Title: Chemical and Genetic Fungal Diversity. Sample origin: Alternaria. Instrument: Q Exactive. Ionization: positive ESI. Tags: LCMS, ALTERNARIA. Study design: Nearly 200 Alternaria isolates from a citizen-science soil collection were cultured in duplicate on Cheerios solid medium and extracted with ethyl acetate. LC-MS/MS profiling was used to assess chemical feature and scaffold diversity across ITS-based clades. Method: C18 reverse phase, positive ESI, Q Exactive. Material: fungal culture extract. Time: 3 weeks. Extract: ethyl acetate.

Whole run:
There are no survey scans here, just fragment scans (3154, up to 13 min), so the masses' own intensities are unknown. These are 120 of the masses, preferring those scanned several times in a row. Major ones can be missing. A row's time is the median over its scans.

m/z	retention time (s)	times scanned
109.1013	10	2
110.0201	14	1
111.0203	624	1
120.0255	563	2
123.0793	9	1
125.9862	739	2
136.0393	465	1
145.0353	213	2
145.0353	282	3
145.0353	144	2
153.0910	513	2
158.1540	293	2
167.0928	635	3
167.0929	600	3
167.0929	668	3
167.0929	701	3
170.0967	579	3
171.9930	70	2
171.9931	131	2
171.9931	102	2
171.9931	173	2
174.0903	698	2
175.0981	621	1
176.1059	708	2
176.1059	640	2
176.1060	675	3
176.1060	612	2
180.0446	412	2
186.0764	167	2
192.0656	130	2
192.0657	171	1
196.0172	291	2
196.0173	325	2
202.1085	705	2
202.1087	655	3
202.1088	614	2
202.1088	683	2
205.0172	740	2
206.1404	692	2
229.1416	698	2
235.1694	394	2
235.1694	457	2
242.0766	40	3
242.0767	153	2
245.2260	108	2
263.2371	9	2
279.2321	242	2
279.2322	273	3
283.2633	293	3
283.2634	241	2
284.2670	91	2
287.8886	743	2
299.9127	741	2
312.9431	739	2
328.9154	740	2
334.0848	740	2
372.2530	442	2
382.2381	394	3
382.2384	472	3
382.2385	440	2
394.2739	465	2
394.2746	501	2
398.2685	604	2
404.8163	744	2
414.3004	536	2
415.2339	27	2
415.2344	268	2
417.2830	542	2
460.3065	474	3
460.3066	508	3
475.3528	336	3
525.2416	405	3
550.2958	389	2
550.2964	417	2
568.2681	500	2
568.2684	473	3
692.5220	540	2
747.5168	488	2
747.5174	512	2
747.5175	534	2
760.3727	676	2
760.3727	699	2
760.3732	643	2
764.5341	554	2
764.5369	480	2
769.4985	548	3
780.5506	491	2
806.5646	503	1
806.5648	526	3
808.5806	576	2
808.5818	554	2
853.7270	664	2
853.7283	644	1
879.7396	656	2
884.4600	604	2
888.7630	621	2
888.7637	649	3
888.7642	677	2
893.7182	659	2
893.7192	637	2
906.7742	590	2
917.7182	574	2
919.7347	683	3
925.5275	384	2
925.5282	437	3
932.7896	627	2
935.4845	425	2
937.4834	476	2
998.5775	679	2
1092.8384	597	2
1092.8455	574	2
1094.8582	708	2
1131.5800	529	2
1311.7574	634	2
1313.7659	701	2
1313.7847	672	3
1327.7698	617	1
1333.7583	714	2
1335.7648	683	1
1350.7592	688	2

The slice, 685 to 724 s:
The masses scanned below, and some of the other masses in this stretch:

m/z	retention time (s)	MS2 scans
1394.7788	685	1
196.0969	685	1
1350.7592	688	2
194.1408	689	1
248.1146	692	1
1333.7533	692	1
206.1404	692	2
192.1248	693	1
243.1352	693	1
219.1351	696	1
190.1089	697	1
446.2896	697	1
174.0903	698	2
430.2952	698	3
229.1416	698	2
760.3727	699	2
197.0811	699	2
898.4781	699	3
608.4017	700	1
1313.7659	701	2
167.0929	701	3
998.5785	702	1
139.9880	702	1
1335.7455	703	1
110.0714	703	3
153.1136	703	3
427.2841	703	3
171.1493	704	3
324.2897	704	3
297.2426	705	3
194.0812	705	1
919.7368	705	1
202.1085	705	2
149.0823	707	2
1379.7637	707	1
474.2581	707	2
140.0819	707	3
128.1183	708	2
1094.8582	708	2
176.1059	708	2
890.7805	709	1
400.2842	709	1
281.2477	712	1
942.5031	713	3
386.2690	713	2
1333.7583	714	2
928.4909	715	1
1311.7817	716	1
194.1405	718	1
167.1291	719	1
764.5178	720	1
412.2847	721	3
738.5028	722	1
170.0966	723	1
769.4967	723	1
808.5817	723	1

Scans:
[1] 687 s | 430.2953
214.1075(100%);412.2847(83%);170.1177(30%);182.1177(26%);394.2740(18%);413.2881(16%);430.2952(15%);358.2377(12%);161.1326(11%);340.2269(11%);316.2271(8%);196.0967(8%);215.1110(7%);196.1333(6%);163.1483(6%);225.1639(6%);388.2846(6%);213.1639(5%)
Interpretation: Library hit: CCC(C)c1c(O)c(C(=O)C2C3C(C)CC(C)CC3C=CC2C2(C)OC2C)c(O)n1C; C26H39NO4; [M+H]+.
Peak formulas, by exact mass: 430.2952: C26H40NO4+ (precursor) | 412.2847: C26H38NO3+ (H2O lost) | 394.2740: C26H36NO2+ (2 H2O lost) | 388.2846: C24H38NO3+ (C2H2O lost) | 358.2377: C22H32NO3+ (*C1C=CC2CC(C)CC(C)C2C1C(=O)c1c(O)c(C(C)CC)n(C)c1O) | 340.2269: C22H30NO2+ (C4H10O2 lost) | 316.2271: C20H30NO2+ | 225.1639: C17H21+ | 214.1075: C10H16NO4+ | 213.1639: C16H21+ | 196.1333: C11H18NO2+ | 196.0967: C10H14NO3+ (*C(=O)c1c(O)c(C(C)CC)n(C)c1O) | 182.1177: C10H16NO2+ | 170.1177: C9H16NO2+ (*c1c(O)c(C(C)CC)n(C)c1O) | 163.1483: C12H19+ | 161.1326: C12H17+

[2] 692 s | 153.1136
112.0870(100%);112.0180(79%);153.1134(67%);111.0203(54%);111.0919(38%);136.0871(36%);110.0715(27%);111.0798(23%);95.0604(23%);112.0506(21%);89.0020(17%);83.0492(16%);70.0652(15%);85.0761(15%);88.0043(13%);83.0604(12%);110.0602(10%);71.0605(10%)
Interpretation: Composition C7H13N4+; not identified further. Estimated probability 0.97.
Peak formulas, by exact mass: 153.1134: C7H13N4+ (precursor) | 136.0871: C7H10N3+ (NH3 lost) | 112.0870: C5H10N3+ (C2H3N lost) | 111.0919: C6H11N2+ (CH2N2 lost) | 110.0715: C5H8N3+ (C2H5N lost) | 95.0604: C5H7N2+ (C2H6N2 lost) | 85.0761: C4H9N2+ (C3H4N2 lost) | 83.0604: C4H7N2+ (C3H6N2 lost) | 71.0605: C3H7N2+ (C4H6N2 lost) | 70.0652: C4H8N+ (C3H5N3 lost)

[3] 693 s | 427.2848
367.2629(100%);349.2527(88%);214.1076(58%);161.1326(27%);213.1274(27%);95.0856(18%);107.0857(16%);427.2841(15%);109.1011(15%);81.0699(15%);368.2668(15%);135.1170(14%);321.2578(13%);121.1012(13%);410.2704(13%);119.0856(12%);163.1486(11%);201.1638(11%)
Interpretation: Composition C27H39O4+; not identified further. Estimated probability 0.99.
Peak formulas, by exact mass: 427.2841: C27H39O4+ (precursor) | 367.2629: C25H35O2+ (C2H4O2 lost) | 349.2527: C25H33O+ (C2H6O3 lost) | 321.2578: C24H33+ | 213.1274: C15H17O+ | 201.1638: C15H21+ | 163.1486: C12H19+ | 161.1326: C12H17+ | 135.1170: C10H15+ | 121.1012: C9H13+ | 119.0856: C9H11+ | 109.1011: C8H13+ | 107.0857: C8H11+ | 95.0856: C7H11+ | 81.0699: C6H9+

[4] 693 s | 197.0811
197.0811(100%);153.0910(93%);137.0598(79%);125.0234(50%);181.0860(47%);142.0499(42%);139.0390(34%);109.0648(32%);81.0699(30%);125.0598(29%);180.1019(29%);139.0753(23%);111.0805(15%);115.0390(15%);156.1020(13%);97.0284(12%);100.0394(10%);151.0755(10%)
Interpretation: Composition C10H13O4+; not identified further. Estimated probability 0.99.
Peak formulas, by exact mass: 197.0811: C10H13O4+ (precursor) | 153.0910: C9H13O2+ (CO2 lost) | 151.0755: C9H11O2+ (CH2O2 lost) | 139.0753: C8H11O2+ (C2H2O2 lost) | 139.0390: C7H7O3+ (C3H6O lost) | 137.0598: C8H9O2+ (C2H4O2 lost) | 125.0598: C7H9O2+ (C3H4O2 lost) | 125.0234: C6H5O3+ (C4H8O lost) | 115.0390: C5H7O3+ (C5H6O lost) | 111.0805: C7H11O+ (C3H2O3 lost) | 109.0648: C7H9O+ (C3H4O3 lost) | 97.0284: C5H5O2+ | 81.0699: C6H9+

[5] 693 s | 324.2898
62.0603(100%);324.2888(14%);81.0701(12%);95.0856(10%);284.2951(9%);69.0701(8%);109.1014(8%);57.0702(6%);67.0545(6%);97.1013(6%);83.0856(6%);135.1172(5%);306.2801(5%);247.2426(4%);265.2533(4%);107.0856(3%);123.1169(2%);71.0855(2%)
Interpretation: [M+H]+ of NAE 18:2, C20H37NO2. Estimated probability 0.96.
Peak formulas, by exact mass: 324.2888: C20H38NO2+ (precursor) | 306.2801: C20H36NO+ (H2O lost) | 265.2533: C18H33O+ (C2H5NO lost) | 247.2426: C18H31+ (C2H7NO2 lost) | 135.1172: C10H15+ | 109.1014: C8H13+ | 97.1013: C7H13+ | 95.0856: C7H11+ | 83.0856: C6H11+ | 81.0701: C6H9+ | 69.0701: C5H9+ | 67.0545: C5H7+ | 62.0603: C2H8NO+ | 57.0702: C4H9+

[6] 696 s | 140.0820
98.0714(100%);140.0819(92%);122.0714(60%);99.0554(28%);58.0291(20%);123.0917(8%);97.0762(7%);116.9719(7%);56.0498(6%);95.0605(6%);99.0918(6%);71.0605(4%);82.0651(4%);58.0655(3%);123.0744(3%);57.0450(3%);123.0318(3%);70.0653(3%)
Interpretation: C6H10N3O+; most likely C6H9N3O as [M+H]+. No structure assigned. Estimated probability 0.85.
Peak formulas, by exact mass: 140.0819: C6H10N3O+ (precursor) | 122.0714: C6H8N3+ (H2O lost) | 99.0554: C4H7N2O+ (C2H3N lost) | 98.0714: C4H8N3+ (C2H2O lost) | 97.0762: C5H9N2+ (HNCO lost) | 95.0605: C5H7N2+ (CH3NO lost) | 71.0605: C3H7N2+ (C3H3NO lost) | 58.0291: C2H4NO+ (C4H6N2 lost) | 56.0498: C3H6N+ (C3H4N2O lost)

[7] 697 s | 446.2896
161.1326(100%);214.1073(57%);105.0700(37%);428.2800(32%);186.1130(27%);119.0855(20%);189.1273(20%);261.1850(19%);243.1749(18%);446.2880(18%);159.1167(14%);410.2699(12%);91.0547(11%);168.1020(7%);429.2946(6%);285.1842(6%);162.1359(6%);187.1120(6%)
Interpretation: C26H40NO5+; most likely C26H39NO5 as [M+H]+. No structure assigned. Estimated probability 0.93.
Peak formulas, by exact mass: 446.2880: C26H40NO5+ (precursor) | 428.2800: C26H38NO4+ (H2O lost) | 410.2699: C26H36NO3+ (2 H2O lost) | 285.1842: C19H25O2+ | 261.1850: C17H25O2+ | 243.1749: C17H23O+ | 214.1073: C10H16NO4+ | 189.1273: C13H17O+ | 187.1120: C13H15O+ | 186.1130: C9H16NO3+ | 168.1020: C9H14NO2+ | 161.1326: C12H17+ | 159.1167: C12H15+ | 119.0855: C9H11+ | 105.0700: C8H9+ | 91.0547: C7H7+

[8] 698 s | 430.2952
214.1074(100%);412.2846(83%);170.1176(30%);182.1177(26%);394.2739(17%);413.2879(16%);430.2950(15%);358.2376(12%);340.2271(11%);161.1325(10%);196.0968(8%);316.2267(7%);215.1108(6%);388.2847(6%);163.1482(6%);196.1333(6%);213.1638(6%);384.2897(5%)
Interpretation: [M+H]+ of C26H39NO4; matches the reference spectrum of CCC(C)c1c(O)c(C(=O)C2C3C(C)CC(C)CC3C=CC2C2(C)OC2C)c(O)n1C. A positional isomer or stereoisomer could give the same spectrum.
Peak formulas, by exact mass: 430.2950: C26H40NO4+ (precursor) | 412.2846: C26H38NO3+ (H2O lost) | 394.2739: C26H36NO2+ (2 H2O lost) | 388.2847: C24H38NO3+ (C2H2O lost) | 384.2897: C25H38NO2+ (CH2O2 lost) | 358.2376: C22H32NO3+ (*C1C=CC2CC(C)CC(C)C2C1C(=O)c1c(O)c(C(C)CC)n(C)c1O) | 340.2271: C22H30NO2+ (C4H10O2 lost) | 316.2267: C20H30NO2+ | 214.1074: C10H16NO4+ | 213.1638: C16H21+ | 196.1333: C11H18NO2+ | 196.0968: C10H14NO3+ (*C(=O)c1c(O)c(C(C)CC)n(C)c1O) | 182.1177: C10H16NO2+ | 170.1176: C9H16NO2+ (*c1c(O)c(C(C)CC)n(C)c1O) | 163.1482: C12H19+ | 161.1325: C12H17+

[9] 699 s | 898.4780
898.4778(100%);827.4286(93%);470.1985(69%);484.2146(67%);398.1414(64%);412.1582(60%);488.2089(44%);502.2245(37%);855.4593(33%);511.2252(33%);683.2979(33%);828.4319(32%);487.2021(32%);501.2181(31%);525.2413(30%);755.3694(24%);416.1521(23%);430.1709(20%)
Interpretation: No confident formula. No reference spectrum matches.

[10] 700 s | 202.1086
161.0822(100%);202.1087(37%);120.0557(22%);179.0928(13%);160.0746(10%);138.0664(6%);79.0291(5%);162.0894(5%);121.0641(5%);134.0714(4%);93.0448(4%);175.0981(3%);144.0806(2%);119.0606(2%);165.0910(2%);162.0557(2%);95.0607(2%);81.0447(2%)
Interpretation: Composition C10H12N5+; not identified further. Estimated probability 0.99.
Peak formulas, by exact mass: 202.1087: C10H12N5+ (precursor) | 161.0822: C8H9N4+ (C2H3N lost) | 160.0746: C8H8N4+• | 134.0714: C7H8N3+ (C3H4N2 lost) | 120.0557: C6H6N3+ (C4H6N2 lost) | 93.0448: C5H5N2+ | 79.0291: C4H3N2+

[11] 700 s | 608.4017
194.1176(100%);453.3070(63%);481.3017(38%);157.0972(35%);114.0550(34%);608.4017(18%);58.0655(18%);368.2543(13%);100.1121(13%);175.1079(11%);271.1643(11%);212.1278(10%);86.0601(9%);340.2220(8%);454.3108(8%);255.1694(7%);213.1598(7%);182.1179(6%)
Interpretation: C31H54N5O7+; most likely C31H53N5O7 as [M+H]+. No structure assigned. Estimated probability 1.00.
Structure candidates for C31H53N5O7 [M+H]+, most likely first: 7% CCC(C)C1NC(=O)C2CCCN2C(=O)C(C(C)CC)OC(=O)CCNC(=O)C(C)N(C)C(=O)C(C(C)CC)N(C)C1=O | 6% CCC(C)C1N=C(O)C2CCCN2C(=O)C(CC(C)C)OC(=O)CCN=C(O)C(C)N(C)C(=O)C(C(C)CC)N(C)C1=O | 87% other
Peak formulas, by exact mass: 608.4017: C31H54N5O7+ (precursor) | 481.3017: C24H41N4O6+ | 453.3070: C23H41N4O5+ | 368.2543: C19H34N3O4+ | 271.1643: C11H21N5O3+• | 213.1598: C11H21N2O2+ | 212.1278: C11H18NO3+ | 194.1176: C11H16NO2+ | 182.1179: C10H16NO2+ | 175.1079: C7H15N2O3+ | 157.0972: C7H13N2O2+ | 114.0550: C5H8NO2+ | 100.1121: C6H14N+ | 86.0601: C4H8NO+ | 58.0655: C3H8N+

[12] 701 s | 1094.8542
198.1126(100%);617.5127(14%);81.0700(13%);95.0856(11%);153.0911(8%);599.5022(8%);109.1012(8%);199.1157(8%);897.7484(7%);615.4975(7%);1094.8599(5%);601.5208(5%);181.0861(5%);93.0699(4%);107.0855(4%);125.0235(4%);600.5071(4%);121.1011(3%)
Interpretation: Fragments with one fitting formula: 109.1012 C8H13+, 95.0856 C7H11+, 81.0700 C6H9+. No confident formula. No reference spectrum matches.

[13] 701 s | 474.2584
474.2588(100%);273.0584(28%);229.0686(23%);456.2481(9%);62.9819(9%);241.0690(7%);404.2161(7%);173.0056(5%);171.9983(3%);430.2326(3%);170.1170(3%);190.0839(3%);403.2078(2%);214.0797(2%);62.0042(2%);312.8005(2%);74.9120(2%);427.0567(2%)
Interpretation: Mass differences fit H2O to 456.2481. No confident formula. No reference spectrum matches.

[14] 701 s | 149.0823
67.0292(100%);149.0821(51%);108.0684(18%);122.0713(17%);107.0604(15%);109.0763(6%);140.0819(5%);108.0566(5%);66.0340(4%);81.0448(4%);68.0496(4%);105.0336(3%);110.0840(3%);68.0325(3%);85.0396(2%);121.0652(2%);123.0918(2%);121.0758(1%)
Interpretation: Composition C7H9N4+; not identified further. Estimated probability 1.00.
Peak formulas, by exact mass: 149.0821: C7H9N4+ (precursor) | 122.0713: C6H8N3+ (HCN lost) | 109.0763: C6H9N2+ (CN2 lost) | 108.0684: C6H8N2+• | 108.0566: C5H6N3+ (C2H3N lost) | 107.0604: C6H7N2+ (CH2N2 lost) | 67.0292: C3H3N2+ (C4H6N2 lost)

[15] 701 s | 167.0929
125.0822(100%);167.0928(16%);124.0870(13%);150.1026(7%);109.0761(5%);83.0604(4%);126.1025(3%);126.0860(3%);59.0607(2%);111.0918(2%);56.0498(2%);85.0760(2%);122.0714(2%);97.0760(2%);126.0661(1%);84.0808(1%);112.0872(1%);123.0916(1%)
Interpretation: C7H11N4O+; most likely C7H10N4O as [M+H]+. No structure assigned. Estimated probability 0.95.
Structure candidates for C7H10N4O [M+H]+, most likely first: 6% CC(=O)Nc1nc(C)nc(C)n1 (in silico) | 5% CC(=O)Nc1nnc(C)c(C)n1 (in silico) | 4% N-[6-(methylamino)pyrimidin-4-yl]acetamide, CNc1cc(NC(C)=O)ncn1 | 85% other
Peak formulas, by exact mass: 167.0928: C7H11N4O+ (precursor) | 125.0822: C5H9N4+ (C2H2O lost) | 124.0870: C6H10N3+ (HNCO lost) | 109.0761: C6H9N2+ (CH2N2O lost) | 83.0604: C4H7N2+ (C3H4N2O lost)

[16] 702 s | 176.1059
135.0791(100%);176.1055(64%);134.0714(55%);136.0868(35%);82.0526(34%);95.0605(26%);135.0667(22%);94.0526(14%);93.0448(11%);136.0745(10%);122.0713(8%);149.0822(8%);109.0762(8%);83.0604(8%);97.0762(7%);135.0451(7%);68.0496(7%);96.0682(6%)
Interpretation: Fragments with one fitting formula: 149.0822 C7H9N4+, 136.0868 C7H10N3+, 135.0667 C6H7N4+, 134.0714 C7H8N3+, 122.0713 C6H8N3+, 109.0762 C6H9N2+, 68.0496 C4H6N+. No confident formula. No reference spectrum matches.

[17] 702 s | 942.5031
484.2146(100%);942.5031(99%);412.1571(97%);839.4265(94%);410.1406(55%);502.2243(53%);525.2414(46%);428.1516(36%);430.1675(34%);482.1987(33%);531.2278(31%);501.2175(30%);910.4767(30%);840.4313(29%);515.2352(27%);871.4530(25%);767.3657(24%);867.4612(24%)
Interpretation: Mass differences fit CH4O to 910.4767. No confident formula. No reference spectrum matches.

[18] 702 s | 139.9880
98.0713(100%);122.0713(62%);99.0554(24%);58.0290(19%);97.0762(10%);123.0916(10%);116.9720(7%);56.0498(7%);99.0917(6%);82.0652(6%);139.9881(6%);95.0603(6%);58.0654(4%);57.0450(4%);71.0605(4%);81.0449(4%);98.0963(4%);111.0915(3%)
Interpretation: No confident formula. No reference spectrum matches.

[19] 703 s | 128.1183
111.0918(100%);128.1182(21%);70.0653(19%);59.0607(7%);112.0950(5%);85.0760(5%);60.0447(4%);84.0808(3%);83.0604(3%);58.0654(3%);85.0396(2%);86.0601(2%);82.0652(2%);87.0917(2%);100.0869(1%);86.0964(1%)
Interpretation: Composition C6H14N3+; not identified further. Estimated probability 1.00.
Structure candidates for C6H13N3 [M+H]+, most likely first: 12% (2-methyl-1,4,5,6-tetrahydropyrimidin-6-yl)methanamine, CC1=NCCC(CN)N1 | 6% 3-(3-aminopropylamino)propanenitrile, N#CCCNCCCN | 82% other
Peak formulas, by exact mass: 128.1182: C6H14N3+ (precursor) | 111.0918: C6H11N2+ (NH3 lost) | 85.0760: C4H9N2+ (C2H5N lost) | 70.0653: C4H8N+ (C2H6N2 lost) | 59.0607: C2H7N2+ (C4H7N lost)

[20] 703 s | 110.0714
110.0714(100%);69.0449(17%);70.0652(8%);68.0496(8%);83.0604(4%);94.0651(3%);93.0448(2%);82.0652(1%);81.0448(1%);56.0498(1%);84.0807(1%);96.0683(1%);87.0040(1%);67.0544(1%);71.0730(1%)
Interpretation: Composition C5H8N3+; not identified further. Estimated probability 1.00.
Peak formulas, by exact mass: 110.0714: C5H8N3+ (precursor) | 93.0448: C5H5N2+ (NH3 lost) | 83.0604: C4H7N2+ (HCN lost) | 81.0448: C4H5N2+ (CH3N lost) | 70.0652: C4H8N+ (CN2 lost) | 69.0449: C3H5N2+ (C2H3N lost) | 68.0496: C4H6N+ (CH2N2 lost) | 56.0498: C3H6N+ (C2H2N2 lost)

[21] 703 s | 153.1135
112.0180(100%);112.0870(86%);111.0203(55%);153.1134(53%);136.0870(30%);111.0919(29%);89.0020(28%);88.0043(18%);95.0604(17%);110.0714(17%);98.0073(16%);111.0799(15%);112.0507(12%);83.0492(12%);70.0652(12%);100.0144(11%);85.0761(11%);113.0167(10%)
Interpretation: Composition C7H13N4+; not identified further.

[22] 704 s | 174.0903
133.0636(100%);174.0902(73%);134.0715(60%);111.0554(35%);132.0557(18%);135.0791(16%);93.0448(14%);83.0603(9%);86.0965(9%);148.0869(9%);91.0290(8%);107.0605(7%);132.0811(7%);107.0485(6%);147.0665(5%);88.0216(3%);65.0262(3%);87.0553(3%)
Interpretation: Fragments with one fitting formula: 134.0715 C7H8N3+, 132.0811 C9H10N+, 132.0557 C7H6N3+, 107.0605 C6H7N2+, 86.0965 C5H12N+. No confident formula. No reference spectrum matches.

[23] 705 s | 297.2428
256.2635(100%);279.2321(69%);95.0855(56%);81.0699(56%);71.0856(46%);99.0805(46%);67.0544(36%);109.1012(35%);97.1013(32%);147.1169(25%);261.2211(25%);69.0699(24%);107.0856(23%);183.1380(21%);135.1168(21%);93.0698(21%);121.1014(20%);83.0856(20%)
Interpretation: Composition C18H33O3+; not identified further. Estimated probability 1.00.
Peak formulas, by exact mass: 279.2321: C18H31O2+ (H2O lost) | 261.2211: C18H29O+ (2 H2O lost) | 183.1380: C11H19O2+ | 147.1169: C11H15+ | 135.1168: C10H15+ | 121.1014: C9H13+ | 109.1012: C8H13+ | 107.0856: C8H11+ | 99.0805: C6H11O+ | 97.1013: C7H13+ | 95.0855: C7H11+ | 93.0698: C7H9+ | 83.0856: C6H11+ | 81.0699: C6H9+ | 71.0856: C5H11+ | 69.0699: C5H9+ | 67.0544: C5H7+

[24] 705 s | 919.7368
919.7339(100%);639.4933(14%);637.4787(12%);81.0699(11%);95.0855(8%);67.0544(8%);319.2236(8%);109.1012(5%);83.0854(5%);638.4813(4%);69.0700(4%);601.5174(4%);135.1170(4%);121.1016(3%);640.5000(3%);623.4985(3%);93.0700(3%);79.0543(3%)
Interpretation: Tentative composition C57H100NaO7+. Estimated probability 0.76.
Peak formulas, by exact mass: 919.7339: C57H100NaO7+ (precursor) | 637.4787: C39H66NaO5+ | 319.2236: C18H32NaO3+ | 135.1170: C10H15+ | 121.1016: C9H13+ | 109.1012: C8H13+ | 95.0855: C7H11+ | 93.0700: C7H9+ | 83.0854: C6H11+ | 81.0699: C6H9+ | 79.0543: C6H7+ | 69.0700: C5H9+ | 67.0544: C5H7+

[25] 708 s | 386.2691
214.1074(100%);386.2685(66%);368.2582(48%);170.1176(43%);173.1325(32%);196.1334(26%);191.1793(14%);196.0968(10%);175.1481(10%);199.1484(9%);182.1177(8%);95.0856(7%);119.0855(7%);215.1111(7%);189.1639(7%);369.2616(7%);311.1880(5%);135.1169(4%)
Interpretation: C24H36NO3+; most likely C24H35NO3 as [M+H]+. No structure assigned. Estimated probability 0.92.
Peak formulas, by exact mass: 386.2685: C24H36NO3+ (precursor) | 368.2582: C24H34NO2+ (H2O lost) | 199.1484: C15H19+ | 196.1334: C11H18NO2+ | 196.0968: C10H14NO3+ | 191.1793: C14H23+ | 189.1639: C14H21+ | 182.1177: C10H16NO2+ | 175.1481: C13H19+ | 173.1325: C13H17+ | 170.1176: C9H16NO2+ | 135.1169: C10H15+ | 119.0855: C9H11+ | 95.0856: C7H11+

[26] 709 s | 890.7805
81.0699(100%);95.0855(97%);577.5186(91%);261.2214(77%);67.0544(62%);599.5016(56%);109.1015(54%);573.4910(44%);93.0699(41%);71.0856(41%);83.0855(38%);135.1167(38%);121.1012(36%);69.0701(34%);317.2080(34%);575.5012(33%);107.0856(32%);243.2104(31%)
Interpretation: Tentative composition C55H104NO7+.
Peak formulas, by exact mass: 577.5186: C37H69O4+ | 261.2214: C18H29O+ | 243.2104: C18H27+ | 135.1167: C10H15+ | 121.1012: C9H13+ | 109.1015: C8H13+ | 107.0856: C8H11+ | 95.0855: C7H11+ | 93.0699: C7H9+ | 83.0855: C6H11+ | 81.0699: C6H9+ | 71.0856: C5H11+ | 69.0701: C5H9+ | 67.0544: C5H7+

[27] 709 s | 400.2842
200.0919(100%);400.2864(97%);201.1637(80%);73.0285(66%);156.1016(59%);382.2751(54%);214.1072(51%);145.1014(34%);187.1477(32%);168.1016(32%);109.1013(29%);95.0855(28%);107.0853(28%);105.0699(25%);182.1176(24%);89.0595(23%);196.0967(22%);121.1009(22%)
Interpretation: C25H38NO3+; most likely C25H37NO3 as [M+H]+. No structure assigned. Estimated probability 0.88.
Peak formulas, by exact mass: 400.2864: C25H38NO3+ (precursor) | 382.2751: C25H36NO2+ (H2O lost) | 201.1637: C15H21+ | 196.0967: C10H14NO3+ | 187.1477: C14H19+ | 182.1176: C10H16NO2+ | 168.1016: C9H14NO2+ | 156.1016: C8H14NO2+ | 145.1014: C11H13+ | 121.1009: C9H13+ | 109.1013: C8H13+ | 107.0853: C8H11+ | 105.0699: C8H9+ | 95.0855: C7H11+ | 73.0285: C3H5O2+

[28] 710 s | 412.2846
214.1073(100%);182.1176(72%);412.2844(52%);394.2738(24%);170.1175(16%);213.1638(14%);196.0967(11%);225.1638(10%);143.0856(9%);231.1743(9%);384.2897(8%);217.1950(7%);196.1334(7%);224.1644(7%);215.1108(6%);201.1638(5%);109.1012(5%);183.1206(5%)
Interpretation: Composition C26H38NO3+; not identified further. Estimated probability 0.99.
Peak formulas, by exact mass: 412.2844: C26H38NO3+ (precursor) | 394.2738: C26H36NO2+ (H2O lost) | 384.2897: C25H38NO2+ (CO lost) | 231.1743: C16H23O+ | 225.1638: C17H21+ | 224.1644: C13H22NO2+ | 217.1950: C16H25+ | 213.1638: C16H21+ | 201.1638: C15H21+ | 196.1334: C11H18NO2+ | 196.0967: C10H14NO3+ | 182.1176: C10H16NO2+ | 170.1175: C9H16NO2+ | 143.0856: C11H11+ | 109.1012: C8H13+

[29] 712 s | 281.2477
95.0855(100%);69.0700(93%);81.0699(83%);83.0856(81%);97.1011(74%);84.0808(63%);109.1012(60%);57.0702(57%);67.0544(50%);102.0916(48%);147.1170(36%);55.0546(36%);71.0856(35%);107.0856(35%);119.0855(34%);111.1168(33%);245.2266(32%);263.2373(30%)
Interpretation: Mass differences fit H2O to 263.2373, 2 H2O to 245.2266. Fragments with one fitting formula: 111.1168 C8H15+, 109.1012 C8H13+, 107.0856 C8H11+, 97.1011 C7H13+, 95.0855 C7H11+, 83.0856 C6H11+, 81.0699 C6H9+, 71.0856 C5H11+, 69.0700 C5H9+, 67.0544 C5H7+, 57.0702 C4H9+, 55.0546 C4H7+. No confident formula. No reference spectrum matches.

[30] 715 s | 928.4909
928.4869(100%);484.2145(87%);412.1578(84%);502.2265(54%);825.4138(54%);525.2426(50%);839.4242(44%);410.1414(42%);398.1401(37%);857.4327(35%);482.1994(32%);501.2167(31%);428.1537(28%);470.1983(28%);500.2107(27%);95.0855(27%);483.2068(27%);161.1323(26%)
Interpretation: Tentative composition C46H74NO18+. This scan alone may not settle the call. Estimated probability 0.72.
Peak formulas, by exact mass: 928.4869: C46H74NO18+ (precursor) | 857.4327: C46H65O15+ | 839.4242: C46H63O14+ | 825.4138: C41H63NO16+• | 525.2426: C22H39NO13+• | 501.2167: C20H37O14+ | 483.2068: C20H35O13+ | 482.1994: C20H34O13+• | 410.1414: C16H26O12+• | 398.1401: C25H20NO4+ | 161.1323: C12H17+ | 95.0855: C7H11+

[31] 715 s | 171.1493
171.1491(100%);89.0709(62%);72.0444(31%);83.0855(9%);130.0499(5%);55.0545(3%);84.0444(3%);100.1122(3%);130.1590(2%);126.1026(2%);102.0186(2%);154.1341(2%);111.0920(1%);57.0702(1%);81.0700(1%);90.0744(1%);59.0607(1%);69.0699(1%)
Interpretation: C9H19N2O+; most likely C9H18N2O as [M+H]+. No structure assigned. Estimated probability 0.89.
Structure candidates for C9H18N2O [M+H]+, most likely first: 24% 3-Cyclohexyl-1,1-dimethylurea, CN(C)C(=O)NC1CCCCC1 | 76% other
Peak formulas, by exact mass: 171.1491: C9H19N2O+ (precursor) | 100.1122: C6H14N+ (C3H5NO lost) | 89.0709: C3H9N2O+ (C6H10 lost) | 84.0444: C4H6NO+ (C5H13N lost) | 83.0855: C6H11+ (C3H8N2O lost) | 72.0444: C3H6NO+ (C6H13N lost) | 55.0545: C4H7+

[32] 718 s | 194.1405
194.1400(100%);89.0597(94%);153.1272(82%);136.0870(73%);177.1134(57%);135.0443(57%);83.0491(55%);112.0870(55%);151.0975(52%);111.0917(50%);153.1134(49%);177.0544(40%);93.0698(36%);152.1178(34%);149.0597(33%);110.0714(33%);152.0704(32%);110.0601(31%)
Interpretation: Composition C9H16N5+; not identified further. This scan alone may not settle the call. Estimated probability 0.91.
Peak formulas, by exact mass: 194.1400: C9H16N5+ (precursor) | 153.1134: C7H13N4+ (C2H3N lost) | 152.1178: C8H14N3+ (CH2N2 lost) | 151.0975: C7H11N4+ (C2H5N lost) | 136.0870: C7H10N3+ (C2H6N2 lost) | 112.0870: C5H10N3+ (C4H6N2 lost) | 111.0917: C6H11N2+ (C3H5N3 lost) | 110.0714: C5H8N3+ (C4H8N2 lost)

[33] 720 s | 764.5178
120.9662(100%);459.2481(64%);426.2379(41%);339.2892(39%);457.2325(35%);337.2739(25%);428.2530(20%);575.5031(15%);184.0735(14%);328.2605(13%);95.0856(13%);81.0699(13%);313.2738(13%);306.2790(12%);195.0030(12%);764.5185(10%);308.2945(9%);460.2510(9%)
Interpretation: Tentative composition C41H76NNaO8P+. Estimated probability 0.78.
Peak formulas, by exact mass: 764.5185: C41H76NNaO8P+ (precursor) | 459.2481: C21H41NaO7P+ | 457.2325: C21H39NaO7P+ | 428.2530: C20H40NNaO5P+ | 426.2379: C20H38NNaO5P+ | 339.2892: C21H39O3+ | 337.2739: C21H37O3+ | 328.2605: C20H35NNaO+ | 313.2738: C19H37O3+ | 308.2945: C20H38NO+ | 306.2790: C20H36NO+ | 195.0030: C3H9NaO6P+ | 95.0856: C7H11+ | 81.0699: C6H9+

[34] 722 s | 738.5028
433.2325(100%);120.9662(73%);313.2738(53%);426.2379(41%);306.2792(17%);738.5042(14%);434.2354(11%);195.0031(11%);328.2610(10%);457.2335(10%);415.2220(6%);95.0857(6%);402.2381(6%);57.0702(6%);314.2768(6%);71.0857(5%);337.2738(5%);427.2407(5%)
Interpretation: C39H74NNaO8P+; most likely C39H74NO8P as [M+Na]+. No structure assigned. Estimated probability 0.80.
Structure candidates for C39H74NO8P [M+Na]+, most likely first: 29% LNAPE 16:0/N-18:2, CCCCCC=CCC=CCCCCCCCC(=O)NCCOP(=O)(O)OCC(O)COC(=O)CCCCCCCCCCCCCCC | 71% other
Peak formulas, by exact mass: 738.5042: C39H74NNaO8P+ (precursor) | 457.2335: C21H39NaO7P+ | 433.2325: C19H39NaO7P+ | 426.2379: C20H38NNaO5P+ | 415.2220: C19H37NaO6P+ | 402.2381: C18H38NNaO5P+ | 337.2738: C21H37O3+ | 328.2610: C20H35NNaO+ | 313.2738: C19H37O3+ | 306.2792: C20H36NO+ | 195.0031: C3H9NaO6P+ | 95.0857: C7H11+ | 71.0857: C5H11+ | 57.0702: C4H9+

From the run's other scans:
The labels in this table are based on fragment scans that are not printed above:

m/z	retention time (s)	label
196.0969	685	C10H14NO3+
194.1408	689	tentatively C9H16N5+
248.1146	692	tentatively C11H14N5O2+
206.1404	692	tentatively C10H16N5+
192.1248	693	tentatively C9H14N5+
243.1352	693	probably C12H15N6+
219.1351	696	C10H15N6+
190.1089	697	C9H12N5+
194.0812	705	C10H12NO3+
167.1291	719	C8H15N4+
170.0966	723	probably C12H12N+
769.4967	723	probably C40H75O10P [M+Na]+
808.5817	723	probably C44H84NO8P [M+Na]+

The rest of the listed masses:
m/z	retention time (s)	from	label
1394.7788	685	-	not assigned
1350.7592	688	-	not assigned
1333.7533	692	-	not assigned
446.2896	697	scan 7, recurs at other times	probably C26H39NO5 [M+H]+ (perhaps background, or a peak's tail)
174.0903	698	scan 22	not assigned
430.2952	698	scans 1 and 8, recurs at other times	putatively CCC(C)c1c(O)c(C(=O)C2C3C(C)CC(C)CC3C=CC2C2(C)OC2C)c(O)n1C, C26H39NO4 [M+H]+ (perhaps background, or a peak's tail)
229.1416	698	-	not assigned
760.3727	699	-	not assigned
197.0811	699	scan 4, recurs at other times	C10H13O4+ (perhaps background, or a peak's tail)
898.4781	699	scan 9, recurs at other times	not assigned (perhaps background, or a peak's tail)
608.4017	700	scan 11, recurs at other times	probably C31H53N5O7 [M+H]+ (perhaps background, or a peak's tail)
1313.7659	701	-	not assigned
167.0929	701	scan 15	probably C7H10N4O [M+H]+
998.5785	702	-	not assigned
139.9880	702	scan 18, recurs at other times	not assigned (perhaps background, or a peak's tail)
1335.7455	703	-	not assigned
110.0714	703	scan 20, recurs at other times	C5H8N3+ (perhaps background, or a peak's tail)
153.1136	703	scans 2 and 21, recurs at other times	C7H13N4+ (perhaps background, or a peak's tail)
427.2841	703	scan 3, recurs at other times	C27H39O4+ (perhaps background, or a peak's tail)
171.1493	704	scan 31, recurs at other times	probably C9H18N2O [M+H]+ (perhaps background, or a peak's tail)
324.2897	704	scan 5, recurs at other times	NAE 18:2, C20H37NO2 [M+H]+ (perhaps background, or a peak's tail)
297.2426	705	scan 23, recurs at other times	C18H33O3+ (perhaps background, or a peak's tail)
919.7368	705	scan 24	tentatively C57H100NaO7+
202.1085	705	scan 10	C10H12N5+
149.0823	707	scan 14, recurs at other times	C7H9N4+ (perhaps background, or a peak's tail)
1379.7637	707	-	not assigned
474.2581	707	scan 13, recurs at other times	not assigned (perhaps background, or a peak's tail)
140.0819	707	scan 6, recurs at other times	probably C6H9N3O [M+H]+ (perhaps background, or a peak's tail)
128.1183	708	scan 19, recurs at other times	C6H14N3+ (perhaps background, or a peak's tail)
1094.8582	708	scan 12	not assigned
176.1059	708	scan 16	not assigned
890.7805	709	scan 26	tentatively C55H104NO7+
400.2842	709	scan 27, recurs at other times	probably C25H37NO3 [M+H]+ (perhaps background, or a peak's tail)
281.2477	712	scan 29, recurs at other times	not assigned (perhaps background, or a peak's tail)
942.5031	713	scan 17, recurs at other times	not assigned (perhaps background, or a peak's tail)
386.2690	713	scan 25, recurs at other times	probably C24H35NO3 [M+H]+ (perhaps background, or a peak's tail)
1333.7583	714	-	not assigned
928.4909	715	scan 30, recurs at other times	tentatively C46H74NO18+ (perhaps background, or a peak's tail)
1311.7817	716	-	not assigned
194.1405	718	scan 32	probably C9H16N5+
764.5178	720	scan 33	tentatively C41H76NNaO8P+
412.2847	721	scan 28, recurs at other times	C26H38NO3+ (perhaps background, or a peak's tail)
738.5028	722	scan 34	probably C39H74NO8P [M+Na]+